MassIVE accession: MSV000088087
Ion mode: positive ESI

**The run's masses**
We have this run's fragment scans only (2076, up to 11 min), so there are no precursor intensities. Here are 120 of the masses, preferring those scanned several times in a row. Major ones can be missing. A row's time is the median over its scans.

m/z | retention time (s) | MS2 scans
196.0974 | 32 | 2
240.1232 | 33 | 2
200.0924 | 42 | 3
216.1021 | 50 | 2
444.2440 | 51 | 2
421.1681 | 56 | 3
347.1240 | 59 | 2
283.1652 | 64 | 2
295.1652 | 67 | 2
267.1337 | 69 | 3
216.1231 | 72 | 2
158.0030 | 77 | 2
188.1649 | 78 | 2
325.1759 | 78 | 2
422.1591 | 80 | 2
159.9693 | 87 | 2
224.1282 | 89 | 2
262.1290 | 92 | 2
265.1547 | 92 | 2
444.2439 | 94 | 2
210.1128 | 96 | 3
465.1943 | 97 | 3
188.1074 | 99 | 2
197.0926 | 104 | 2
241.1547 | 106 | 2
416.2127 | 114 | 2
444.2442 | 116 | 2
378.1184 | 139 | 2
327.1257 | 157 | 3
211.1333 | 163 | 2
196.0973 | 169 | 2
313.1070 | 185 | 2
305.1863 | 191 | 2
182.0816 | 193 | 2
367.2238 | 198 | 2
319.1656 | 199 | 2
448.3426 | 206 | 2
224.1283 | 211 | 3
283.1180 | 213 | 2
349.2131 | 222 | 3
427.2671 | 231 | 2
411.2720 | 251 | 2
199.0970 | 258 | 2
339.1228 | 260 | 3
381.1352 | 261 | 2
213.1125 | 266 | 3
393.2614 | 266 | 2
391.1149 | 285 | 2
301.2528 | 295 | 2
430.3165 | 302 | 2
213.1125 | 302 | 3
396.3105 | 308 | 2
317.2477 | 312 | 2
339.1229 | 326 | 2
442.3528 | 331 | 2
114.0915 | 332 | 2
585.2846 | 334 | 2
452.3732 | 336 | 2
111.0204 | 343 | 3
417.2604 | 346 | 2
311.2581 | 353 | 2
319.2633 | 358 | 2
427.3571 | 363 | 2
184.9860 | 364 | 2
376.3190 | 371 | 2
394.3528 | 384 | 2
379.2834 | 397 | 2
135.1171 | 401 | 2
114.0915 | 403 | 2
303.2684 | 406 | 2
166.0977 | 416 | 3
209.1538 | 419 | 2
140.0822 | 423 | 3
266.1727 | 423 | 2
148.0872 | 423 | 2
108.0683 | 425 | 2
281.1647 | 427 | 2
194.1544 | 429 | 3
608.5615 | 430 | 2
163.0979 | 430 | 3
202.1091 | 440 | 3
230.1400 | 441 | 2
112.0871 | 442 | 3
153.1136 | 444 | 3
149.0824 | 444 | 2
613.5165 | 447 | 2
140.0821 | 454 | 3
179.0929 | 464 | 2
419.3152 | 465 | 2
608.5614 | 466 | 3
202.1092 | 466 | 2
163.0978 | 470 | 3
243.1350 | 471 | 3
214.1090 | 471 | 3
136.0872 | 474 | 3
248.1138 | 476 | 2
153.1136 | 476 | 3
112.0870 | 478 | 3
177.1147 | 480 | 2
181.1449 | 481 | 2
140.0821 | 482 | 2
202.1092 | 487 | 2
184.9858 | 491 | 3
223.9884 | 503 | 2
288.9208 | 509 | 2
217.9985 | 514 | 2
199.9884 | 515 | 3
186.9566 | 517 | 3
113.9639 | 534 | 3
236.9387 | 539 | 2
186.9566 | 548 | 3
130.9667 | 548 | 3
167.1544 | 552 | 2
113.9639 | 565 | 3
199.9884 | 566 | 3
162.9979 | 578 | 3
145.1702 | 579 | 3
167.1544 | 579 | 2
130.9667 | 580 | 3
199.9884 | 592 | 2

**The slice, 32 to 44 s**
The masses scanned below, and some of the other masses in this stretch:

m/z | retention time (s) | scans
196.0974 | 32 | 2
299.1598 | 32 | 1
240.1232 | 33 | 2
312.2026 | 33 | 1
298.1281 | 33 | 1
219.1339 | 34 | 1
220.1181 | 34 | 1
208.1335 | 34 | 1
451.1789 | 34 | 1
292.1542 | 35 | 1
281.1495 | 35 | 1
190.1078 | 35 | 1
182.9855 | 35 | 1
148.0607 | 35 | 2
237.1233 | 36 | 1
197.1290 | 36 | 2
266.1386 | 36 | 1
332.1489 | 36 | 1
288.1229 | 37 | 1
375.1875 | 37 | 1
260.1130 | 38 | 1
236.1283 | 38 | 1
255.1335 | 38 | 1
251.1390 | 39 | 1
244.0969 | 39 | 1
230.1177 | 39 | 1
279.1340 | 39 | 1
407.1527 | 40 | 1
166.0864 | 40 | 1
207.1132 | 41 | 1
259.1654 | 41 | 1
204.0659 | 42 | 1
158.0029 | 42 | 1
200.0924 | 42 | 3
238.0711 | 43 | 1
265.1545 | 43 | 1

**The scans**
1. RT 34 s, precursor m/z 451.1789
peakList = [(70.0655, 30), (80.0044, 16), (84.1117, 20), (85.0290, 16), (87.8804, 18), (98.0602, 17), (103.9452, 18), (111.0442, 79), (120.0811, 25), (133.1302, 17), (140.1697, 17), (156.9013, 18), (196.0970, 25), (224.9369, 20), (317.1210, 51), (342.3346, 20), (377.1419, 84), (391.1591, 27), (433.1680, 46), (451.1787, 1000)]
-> Precursor loses H2O to 433.1680, C2H4O2 to 391.1591. Low-mass fragments fit 120.0811 C8H10N+, 111.0442 C6H7O2+, 98.0602 C5H8NO+, 85.0290 C4H5O2+, 70.0655 C4H8N+. Commonly read as 120.0811 (phenylalanine immonium), 70.0655 (proline immonium), though other structures fit. Formula: undetermined. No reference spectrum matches.

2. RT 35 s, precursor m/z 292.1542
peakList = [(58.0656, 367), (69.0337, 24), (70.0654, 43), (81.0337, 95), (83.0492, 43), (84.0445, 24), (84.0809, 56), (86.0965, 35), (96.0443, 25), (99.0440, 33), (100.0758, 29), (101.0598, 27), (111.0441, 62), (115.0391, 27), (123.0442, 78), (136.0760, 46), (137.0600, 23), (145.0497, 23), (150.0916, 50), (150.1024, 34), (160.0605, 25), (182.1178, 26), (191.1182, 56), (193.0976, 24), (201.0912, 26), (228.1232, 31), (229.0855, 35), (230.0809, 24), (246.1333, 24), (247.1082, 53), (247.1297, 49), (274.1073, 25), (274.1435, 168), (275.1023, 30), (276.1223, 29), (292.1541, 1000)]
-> Ion formula probably C16H22NO4+. (p = 0.86).
Peak formulas, by exact mass:
58.0656 C3H8N+
69.0337 C4H5O+
70.0654 C4H8N+
81.0337 C5H5O+
83.0492 C5H7O+
84.0445 C4H6NO+
84.0809 C5H10N+
86.0965 C5H12N+
96.0443 C5H6NO+
99.0440 C5H7O2+
100.0758 C5H10NO+
101.0598 C5H9O2+
111.0441 C6H7O2+
115.0391 C5H7O3+
123.0442 C7H7O2+
136.0760 C8H10NO+
137.0600 C8H9O2+
145.0497 C6H9O4+
150.0916 C9H12NO+
160.0605 C6H10NO4+
182.1178 C10H16NO2+
201.0912 C13H13O2+ (loss of C3H9NO2)
228.1232 C11H18NO4+ (loss of C5H4)
229.0855 C14H13O3+
230.0809 C13H12NO3+
274.1435 C16H20NO3+ (loss of H2O)
292.1541 C16H22NO4+ precursor

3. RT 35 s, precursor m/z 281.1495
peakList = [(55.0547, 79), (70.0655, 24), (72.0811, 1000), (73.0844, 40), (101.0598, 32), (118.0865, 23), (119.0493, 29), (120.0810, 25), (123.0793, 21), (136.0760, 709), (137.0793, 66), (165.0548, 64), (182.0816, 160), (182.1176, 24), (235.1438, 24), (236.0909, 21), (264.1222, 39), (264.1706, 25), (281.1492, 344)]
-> C14H20N2O4, [M+H]+: Val-Tyr or an isomer (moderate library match). CC(C)C(N)C(=O)NC(Cc1ccc(O)cc1)C(=O)O. Class: Organic acids and derivatives / Carboxylic acids and derivatives.
Peak formulas, by exact mass:
55.0547 C4H7+
72.0811 C4H10N+
119.0493 C8H7O+
136.0760 C8H10NO+
165.0548 C9H9O3+
182.0816 C9H12NO3+ (loss of C5H9NO)
235.1438 C13H19N2O2+ (loss of CH2O2)
281.1492 C14H21N2O4+ precursor

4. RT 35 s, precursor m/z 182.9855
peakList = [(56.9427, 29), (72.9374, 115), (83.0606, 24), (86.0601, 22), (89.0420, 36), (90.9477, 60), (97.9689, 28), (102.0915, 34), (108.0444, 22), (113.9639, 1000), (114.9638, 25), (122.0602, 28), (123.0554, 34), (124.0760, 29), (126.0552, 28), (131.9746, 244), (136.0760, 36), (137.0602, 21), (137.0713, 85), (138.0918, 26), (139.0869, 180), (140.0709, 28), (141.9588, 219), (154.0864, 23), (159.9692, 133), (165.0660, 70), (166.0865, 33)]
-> Likely inorganic or metal-containing ion. (p = 0.80)

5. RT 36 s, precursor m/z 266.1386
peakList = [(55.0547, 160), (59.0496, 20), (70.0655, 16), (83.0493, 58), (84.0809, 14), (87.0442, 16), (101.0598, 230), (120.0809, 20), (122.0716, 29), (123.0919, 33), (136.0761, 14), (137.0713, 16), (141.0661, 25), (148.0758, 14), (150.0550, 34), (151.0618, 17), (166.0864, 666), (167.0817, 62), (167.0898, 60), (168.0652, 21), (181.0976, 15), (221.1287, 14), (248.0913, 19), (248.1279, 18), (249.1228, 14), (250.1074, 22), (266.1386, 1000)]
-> Ion formula probably C14H20NO4+. (p = 0.83).
Peak formulas, by exact mass:
55.0547 C4H7+
83.0493 C5H7O+
101.0598 C5H9O2+
150.0550 C8H8NO2+
166.0864 C9H12NO2+
266.1386 C14H20NO4+ precursor

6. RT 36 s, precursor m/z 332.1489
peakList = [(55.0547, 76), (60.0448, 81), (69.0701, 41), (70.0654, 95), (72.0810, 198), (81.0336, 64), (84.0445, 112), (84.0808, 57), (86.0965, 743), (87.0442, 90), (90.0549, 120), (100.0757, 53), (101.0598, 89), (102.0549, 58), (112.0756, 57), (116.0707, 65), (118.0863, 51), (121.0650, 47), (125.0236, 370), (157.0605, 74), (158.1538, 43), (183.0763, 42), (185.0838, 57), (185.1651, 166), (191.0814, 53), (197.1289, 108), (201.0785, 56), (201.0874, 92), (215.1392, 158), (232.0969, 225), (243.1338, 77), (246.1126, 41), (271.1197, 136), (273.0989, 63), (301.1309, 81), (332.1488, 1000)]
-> C18H22NO5+; most likely C18H21NO5 as [M+H]+. No structure assigned. This scan alone may not settle the call. (p = 0.74).
Peak formulas, by exact mass:
55.0547 C4H7+
60.0448 C2H6NO+
69.0701 C5H9+
70.0654 C4H8N+
72.0810 C4H10N+
81.0336 C5H5O+
84.0445 C4H6NO+
84.0808 C5H10N+
86.0965 C5H12N+
87.0442 C4H7O2+
90.0549 C3H8NO2+
100.0757 C5H10NO+
101.0598 C5H9O2+
102.0549 C4H8NO2+
112.0756 C6H10NO+
116.0707 C5H10NO2+
118.0863 C5H12NO2+
121.0650 C8H9O+
125.0236 C6H5O3+
232.0969 C13H14NO3+
246.1126 C14H16NO3+ (loss of C4H6O2)
301.1309 C17H19NO4+•
332.1488 C18H22NO5+ precursor

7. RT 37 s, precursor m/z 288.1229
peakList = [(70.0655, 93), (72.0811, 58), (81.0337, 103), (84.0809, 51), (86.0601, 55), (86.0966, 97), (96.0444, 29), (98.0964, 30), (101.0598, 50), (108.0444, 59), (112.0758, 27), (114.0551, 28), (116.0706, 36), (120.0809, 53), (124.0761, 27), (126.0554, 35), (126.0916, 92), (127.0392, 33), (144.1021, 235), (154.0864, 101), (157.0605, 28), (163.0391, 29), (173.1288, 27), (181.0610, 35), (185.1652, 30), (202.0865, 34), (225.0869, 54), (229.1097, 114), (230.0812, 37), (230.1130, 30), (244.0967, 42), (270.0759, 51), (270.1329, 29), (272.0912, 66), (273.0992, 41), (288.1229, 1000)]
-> Ion formula probably C16H18NO4+. (p = 0.57).
Peak formulas, by exact mass:
70.0655 C4H8N+
72.0811 C4H10N+
81.0337 C5H5O+
84.0809 C5H10N+
86.0601 C4H8NO+
86.0966 C5H12N+
96.0444 C5H6NO+
98.0964 C6H12N+
101.0598 C5H9O2+
108.0444 C6H6NO+
112.0758 C6H10NO+
114.0551 C5H8NO2+
116.0706 C5H10NO2+
120.0809 C8H10N+
124.0761 C7H10NO+
126.0554 C6H8NO2+
126.0916 C7H12NO+
127.0392 C6H7O3+
154.0864 C8H12NO2+
163.0391 C9H7O3+
202.0865 C12H12NO2+ (loss of C4H6O2)
229.1097 C14H15NO2+•
230.0812 C13H12NO3+ (loss of C3H6O)
244.0967 C14H14NO3+ (loss of C2H4O)
273.0992 C15H15NO4+•
288.1229 C16H18NO4+ precursor

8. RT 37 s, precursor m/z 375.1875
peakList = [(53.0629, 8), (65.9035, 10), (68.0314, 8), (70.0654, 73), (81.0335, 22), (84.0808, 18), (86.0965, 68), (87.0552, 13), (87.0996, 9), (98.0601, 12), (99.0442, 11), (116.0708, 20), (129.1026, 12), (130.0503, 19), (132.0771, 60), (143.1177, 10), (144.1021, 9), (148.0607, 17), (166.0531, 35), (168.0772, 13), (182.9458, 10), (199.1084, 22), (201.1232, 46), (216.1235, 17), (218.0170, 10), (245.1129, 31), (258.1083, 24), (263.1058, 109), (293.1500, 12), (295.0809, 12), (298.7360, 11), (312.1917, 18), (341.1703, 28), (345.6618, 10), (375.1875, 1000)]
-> C15H27N4O7+; most likely C15H26N4O7 as [M+H]+. No structure assigned. This scan alone may not settle the call. (p = 0.92).
Peak formulas, by exact mass:
70.0654 C4H8N+
81.0335 C5H5O+
84.0808 C5H10N+
86.0965 C5H12N+
87.0552 C3H7N2O+
98.0601 C5H8NO+
99.0442 C5H7O2+
116.0708 C5H10NO2+
129.1026 C6H13N2O+
130.0503 C5H8NO3+
132.0771 C4H10N3O2+
143.1177 C7H15N2O+
144.1021 C7H14NO2+
148.0607 C5H10NO4+
166.0531 C11H6N2+•
168.0772 C7H10N3O2+
199.1084 C9H15N2O3+
201.1232 C9H17N2O3+
216.1235 C10H18NO4+
245.1129 C10H17N2O5+
258.1083 C10H16N3O5+
375.1875 C15H27N4O7+ precursor

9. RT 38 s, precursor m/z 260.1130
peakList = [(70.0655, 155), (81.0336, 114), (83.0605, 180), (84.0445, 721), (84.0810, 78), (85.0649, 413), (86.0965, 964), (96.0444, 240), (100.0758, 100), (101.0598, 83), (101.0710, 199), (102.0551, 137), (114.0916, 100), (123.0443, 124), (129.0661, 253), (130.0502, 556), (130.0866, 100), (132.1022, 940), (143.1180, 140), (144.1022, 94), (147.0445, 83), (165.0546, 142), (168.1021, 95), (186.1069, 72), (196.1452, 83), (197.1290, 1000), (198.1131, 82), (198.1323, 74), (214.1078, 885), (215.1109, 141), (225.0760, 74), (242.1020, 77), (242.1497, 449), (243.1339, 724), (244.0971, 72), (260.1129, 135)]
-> C11H18NO6+; most likely C11H17NO6 as [M+H]+. No structure assigned. (p = 0.92). Likely class: Carboxylic acids and derivatives.
Peak formulas, by exact mass:
70.0655 C4H8N+
81.0336 C5H5O+
84.0445 C4H6NO+
84.0810 C5H10N+
85.0649 C5H9O+
86.0965 C5H12N+
96.0444 C5H6NO+
100.0758 C5H10NO+
101.0598 C5H9O2+
102.0551 C4H8NO2+
114.0916 C6H12NO+
123.0443 C7H7O2+
130.0502 C5H8NO3+
130.0866 C6H12NO2+
132.1022 C6H14NO2+
144.1022 C7H14NO2+
147.0445 C9H7O2+
165.0546 C9H9O3+
168.1021 C9H14NO2+ (loss of C2H4O4)
198.1131 C10H16NO3+ (loss of CH2O3)
214.1078 C10H16NO4+ (loss of CH2O2)
225.0760 C11H13O5+ (loss of H2O + NH3)
242.1020 C11H16NO5+ (loss of H2O)
260.1129 C11H18NO6+ precursor

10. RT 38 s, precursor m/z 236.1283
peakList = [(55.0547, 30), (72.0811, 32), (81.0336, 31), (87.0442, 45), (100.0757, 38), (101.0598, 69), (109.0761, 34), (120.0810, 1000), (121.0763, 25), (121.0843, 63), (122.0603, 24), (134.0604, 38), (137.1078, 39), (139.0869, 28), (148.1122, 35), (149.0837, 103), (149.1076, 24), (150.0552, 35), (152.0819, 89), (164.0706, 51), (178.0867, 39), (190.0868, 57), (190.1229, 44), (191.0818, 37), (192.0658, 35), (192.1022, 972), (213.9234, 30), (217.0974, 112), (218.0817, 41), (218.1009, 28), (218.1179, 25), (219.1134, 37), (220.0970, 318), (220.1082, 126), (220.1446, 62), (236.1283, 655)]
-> C13H18NO3+; most likely C13H17NO3 as [M+H]+. No structure assigned. (p = 0.94).
Peak formulas, by exact mass:
87.0442 C4H7O2+
101.0598 C5H9O2+
120.0810 C8H10N+
149.0837 C9H11NO+•
164.0706 C9H10NO2+ (loss of C4H8O)
190.0868 C11H12NO2+ (loss of C2H6O)
190.1229 C12H16NO+ (loss of CH2O2)
192.1022 C11H14NO2+ (loss of C2H4O)
220.0970 C12H14NO3+ (loss of CH4)
236.1283 C13H18NO3+ precursor

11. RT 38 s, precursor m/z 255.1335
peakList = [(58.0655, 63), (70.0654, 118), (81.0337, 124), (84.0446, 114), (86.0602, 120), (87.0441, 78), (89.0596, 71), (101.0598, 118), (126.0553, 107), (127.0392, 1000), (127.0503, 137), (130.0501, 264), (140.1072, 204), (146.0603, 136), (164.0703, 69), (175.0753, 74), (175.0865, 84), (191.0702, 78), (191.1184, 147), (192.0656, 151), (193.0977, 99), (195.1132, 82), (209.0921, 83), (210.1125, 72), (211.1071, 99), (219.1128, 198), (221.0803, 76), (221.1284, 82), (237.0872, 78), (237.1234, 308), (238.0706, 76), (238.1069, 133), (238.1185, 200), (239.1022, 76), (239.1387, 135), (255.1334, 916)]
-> The ion is C12H19N2O4+. (p = 0.93). Likely class: Carboxylic acids and derivatives. This scan alone may not settle the call.
Peak formulas, by exact mass:
58.0655 C3H8N+
70.0654 C4H8N+
81.0337 C5H5O+
84.0446 C4H6NO+
86.0602 C4H8NO+
87.0441 C4H7O2+
89.0596 C4H9O2+
101.0598 C5H9O2+
126.0553 C6H8NO2+
127.0392 C6H7O3+
127.0503 C5H7N2O2+
130.0501 C5H8NO3+
140.1072 C8H14NO+
146.0603 C9H8NO+
164.0703 C9H10NO2+ (loss of C3H9NO2)
175.0753 C11H11O2+
175.0865 C10H11N2O+
191.0702 C11H11O3+
191.1184 C11H15N2O+ (loss of CH2O2 + H2O)
192.0656 C10H10NO3+
193.0977 C10H13N2O2+ (loss of C2H6O2)
195.1132 C10H15N2O2+ (loss of C2H4O2)
209.0921 C10H13N2O3+ (loss of C2H6O)
210.1125 C11H16NO3+ (loss of CH3NO)
211.1071 C10H15N2O3+ (loss of C2H4O)
219.1128 C12H15N2O2+ (loss of 2 H2O)
237.1234 C12H17N2O3+ (loss of H2O)
238.1069 C12H16NO4+ (loss of NH3)
239.1022 C11H15N2O4+ (loss of CH4)
255.1334 C12H19N2O4+ precursor

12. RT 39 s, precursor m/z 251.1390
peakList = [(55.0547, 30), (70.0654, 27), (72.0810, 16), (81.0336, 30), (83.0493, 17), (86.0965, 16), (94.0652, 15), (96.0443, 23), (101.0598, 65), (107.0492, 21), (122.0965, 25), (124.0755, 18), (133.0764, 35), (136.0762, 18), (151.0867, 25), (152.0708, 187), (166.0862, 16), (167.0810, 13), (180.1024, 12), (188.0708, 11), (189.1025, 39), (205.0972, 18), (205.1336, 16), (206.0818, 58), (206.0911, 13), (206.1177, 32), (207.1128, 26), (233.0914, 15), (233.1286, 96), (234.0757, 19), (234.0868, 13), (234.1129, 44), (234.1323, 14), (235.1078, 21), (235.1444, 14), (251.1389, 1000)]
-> The ion is C13H19N2O3+. (p = 0.97).
Peak formulas, by exact mass:
55.0547 C4H7+
70.0654 C4H8N+
72.0810 C4H10N+
81.0336 C5H5O+
83.0493 C5H7O+
86.0965 C5H12N+
94.0652 C6H8N+
96.0443 C5H6NO+
101.0598 C5H9O2+
107.0492 C7H7O+
122.0965 C8H12N+
124.0755 C7H10NO+
133.0764 C8H9N2+
136.0762 C8H10NO+
151.0867 C8H11N2O+
152.0708 C8H10NO2+ (loss of C5H9NO)
166.0862 C9H12NO2+ (loss of C4H7NO)
167.0810 C8H11N2O2+ (loss of C5H8O)
180.1024 C10H14NO2+ (loss of C3H5NO)
188.0708 C11H10NO2+
189.1025 C11H13N2O+ (loss of C2H6O2)
205.0972 C11H13N2O2+ (loss of C2H6O)
205.1336 C12H17N2O+ (loss of CH2O2)
206.0818 C11H12NO3+ (loss of C2H7N)
206.1177 C12H16NO2+ (loss of CH3NO)
207.1128 C11H15N2O2+ (loss of C2H4O)
233.1286 C13H17N2O2+ (loss of H2O)
234.1129 C13H16NO3+ (loss of NH3)
235.1078 C12H15N2O3+ (loss of CH4)
251.1389 C13H19N2O3+ precursor
Chance of each structure for C13H18N2O3 [M+H]+:
3-methyl-2-(3-pyridin-3-ylpropanoylamino)butanoic acid, CC(C)C(NC(=O)CCc1cccnc1)C(=O)O, p=0.07
cladosin C, CC(C)=C1NC(=O)C(=C(N)C=CCC(C)O)C1=O, p=0.04
none of these, p=0.89

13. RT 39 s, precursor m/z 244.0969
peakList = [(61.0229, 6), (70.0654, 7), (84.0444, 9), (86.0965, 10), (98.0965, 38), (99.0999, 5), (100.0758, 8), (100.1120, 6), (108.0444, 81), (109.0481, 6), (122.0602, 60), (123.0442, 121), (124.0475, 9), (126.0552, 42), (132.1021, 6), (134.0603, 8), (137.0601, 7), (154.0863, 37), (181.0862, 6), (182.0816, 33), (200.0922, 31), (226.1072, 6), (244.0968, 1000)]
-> C14H14NO3+; most likely C14H13NO3 as [M+H]+. No structure assigned. (p = 0.84).
Peak formulas, by exact mass:
70.0654 C4H8N+
84.0444 C4H6NO+
108.0444 C6H6NO+
122.0602 C7H8NO+
123.0442 C7H7O2+
126.0552 C6H8NO2+
134.0603 C8H8NO+
137.0601 C8H9O2+
244.0968 C14H14NO3+ precursor

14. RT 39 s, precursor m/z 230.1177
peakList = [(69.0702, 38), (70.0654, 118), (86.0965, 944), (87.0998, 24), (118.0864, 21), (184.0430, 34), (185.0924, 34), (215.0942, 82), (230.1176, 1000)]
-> C14H16NO2+; most likely C14H15NO2 as [M+H]+. No structure assigned.

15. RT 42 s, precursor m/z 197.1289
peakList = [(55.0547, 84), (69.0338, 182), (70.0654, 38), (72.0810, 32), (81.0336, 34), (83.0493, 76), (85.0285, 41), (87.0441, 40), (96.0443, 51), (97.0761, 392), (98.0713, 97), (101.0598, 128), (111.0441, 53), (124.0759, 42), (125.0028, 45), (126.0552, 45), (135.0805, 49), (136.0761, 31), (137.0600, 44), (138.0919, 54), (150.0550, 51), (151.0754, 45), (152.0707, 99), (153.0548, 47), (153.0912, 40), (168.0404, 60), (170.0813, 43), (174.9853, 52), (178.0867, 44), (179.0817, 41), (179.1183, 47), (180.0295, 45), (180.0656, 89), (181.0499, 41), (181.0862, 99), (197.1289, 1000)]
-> C10H17N2O2+; most likely C10H16N2O2 as [M+H]+. No structure assigned. This scan alone may not settle the call. (p = 0.80).
Peak formulas, by exact mass:
55.0547 C4H7+
69.0338 C4H5O+
70.0654 C4H8N+
72.0810 C4H10N+
81.0336 C5H5O+
83.0493 C5H7O+
85.0285 C4H5O2+
87.0441 C4H7O2+
96.0443 C5H6NO+
97.0761 C5H9N2+
101.0598 C5H9O2+ (loss of C5H8N2)
111.0441 C6H7O2+ (loss of C4H10N2)
124.0759 C7H10NO+ (loss of C3H7NO)
126.0552 C6H8NO2+ (loss of C4H9N)
135.0805 C9H11O+ (loss of CH6N2O)
136.0761 C8H10NO+ (loss of C2H7NO)
137.0600 C8H9O2+ (loss of C2H8N2)
138.0919 C8H12NO+ (loss of C2H5NO)
151.0754 C9H11O2+ (loss of CH6N2)
152.0707 C8H10NO2+ (loss of C2H7N)
153.0912 C9H13O2+ (loss of CH4N2)
179.1183 C10H15N2O+ (loss of H2O)
197.1289 C10H17N2O2+ precursor

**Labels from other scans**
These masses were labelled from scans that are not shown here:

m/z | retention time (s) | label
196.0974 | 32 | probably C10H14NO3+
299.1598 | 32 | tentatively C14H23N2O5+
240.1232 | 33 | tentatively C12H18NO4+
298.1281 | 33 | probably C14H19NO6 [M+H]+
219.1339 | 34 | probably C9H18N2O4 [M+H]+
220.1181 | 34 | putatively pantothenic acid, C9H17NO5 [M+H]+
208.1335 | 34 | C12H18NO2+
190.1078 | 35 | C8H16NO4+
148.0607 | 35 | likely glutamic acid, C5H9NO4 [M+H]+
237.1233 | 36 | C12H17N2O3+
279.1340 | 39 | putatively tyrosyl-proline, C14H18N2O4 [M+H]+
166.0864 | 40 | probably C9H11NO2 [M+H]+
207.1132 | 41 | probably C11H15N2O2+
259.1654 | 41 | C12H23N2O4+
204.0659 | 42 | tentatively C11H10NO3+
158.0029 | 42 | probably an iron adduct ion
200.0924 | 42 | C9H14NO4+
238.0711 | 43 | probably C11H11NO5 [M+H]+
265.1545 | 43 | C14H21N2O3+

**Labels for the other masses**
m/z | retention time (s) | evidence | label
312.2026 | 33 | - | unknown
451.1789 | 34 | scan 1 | unknown
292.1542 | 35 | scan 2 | tentatively C16H22NO4+
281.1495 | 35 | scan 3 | tentatively Val-Tyr or an isomer, C14H20N2O4 [M+H]+
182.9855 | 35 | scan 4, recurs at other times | probably an inorganic or metal-containing ion (perhaps background, or a peak's tail)
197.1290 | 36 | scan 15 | probably C10H16N2O2 [M+H]+
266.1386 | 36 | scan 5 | tentatively C14H20NO4+
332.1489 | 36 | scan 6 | probably C18H21NO5 [M+H]+
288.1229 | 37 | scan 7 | tentatively C16H18NO4+
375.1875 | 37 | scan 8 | probably C15H26N4O7 [M+H]+
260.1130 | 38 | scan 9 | probably C11H17NO6 [M+H]+
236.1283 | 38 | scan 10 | probably C13H17NO3 [M+H]+
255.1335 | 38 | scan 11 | probably C12H19N2O4+
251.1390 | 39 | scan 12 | C13H19N2O3+
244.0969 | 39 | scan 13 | probably C14H13NO3 [M+H]+
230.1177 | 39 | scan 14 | probably C14H15NO2 [M+H]+
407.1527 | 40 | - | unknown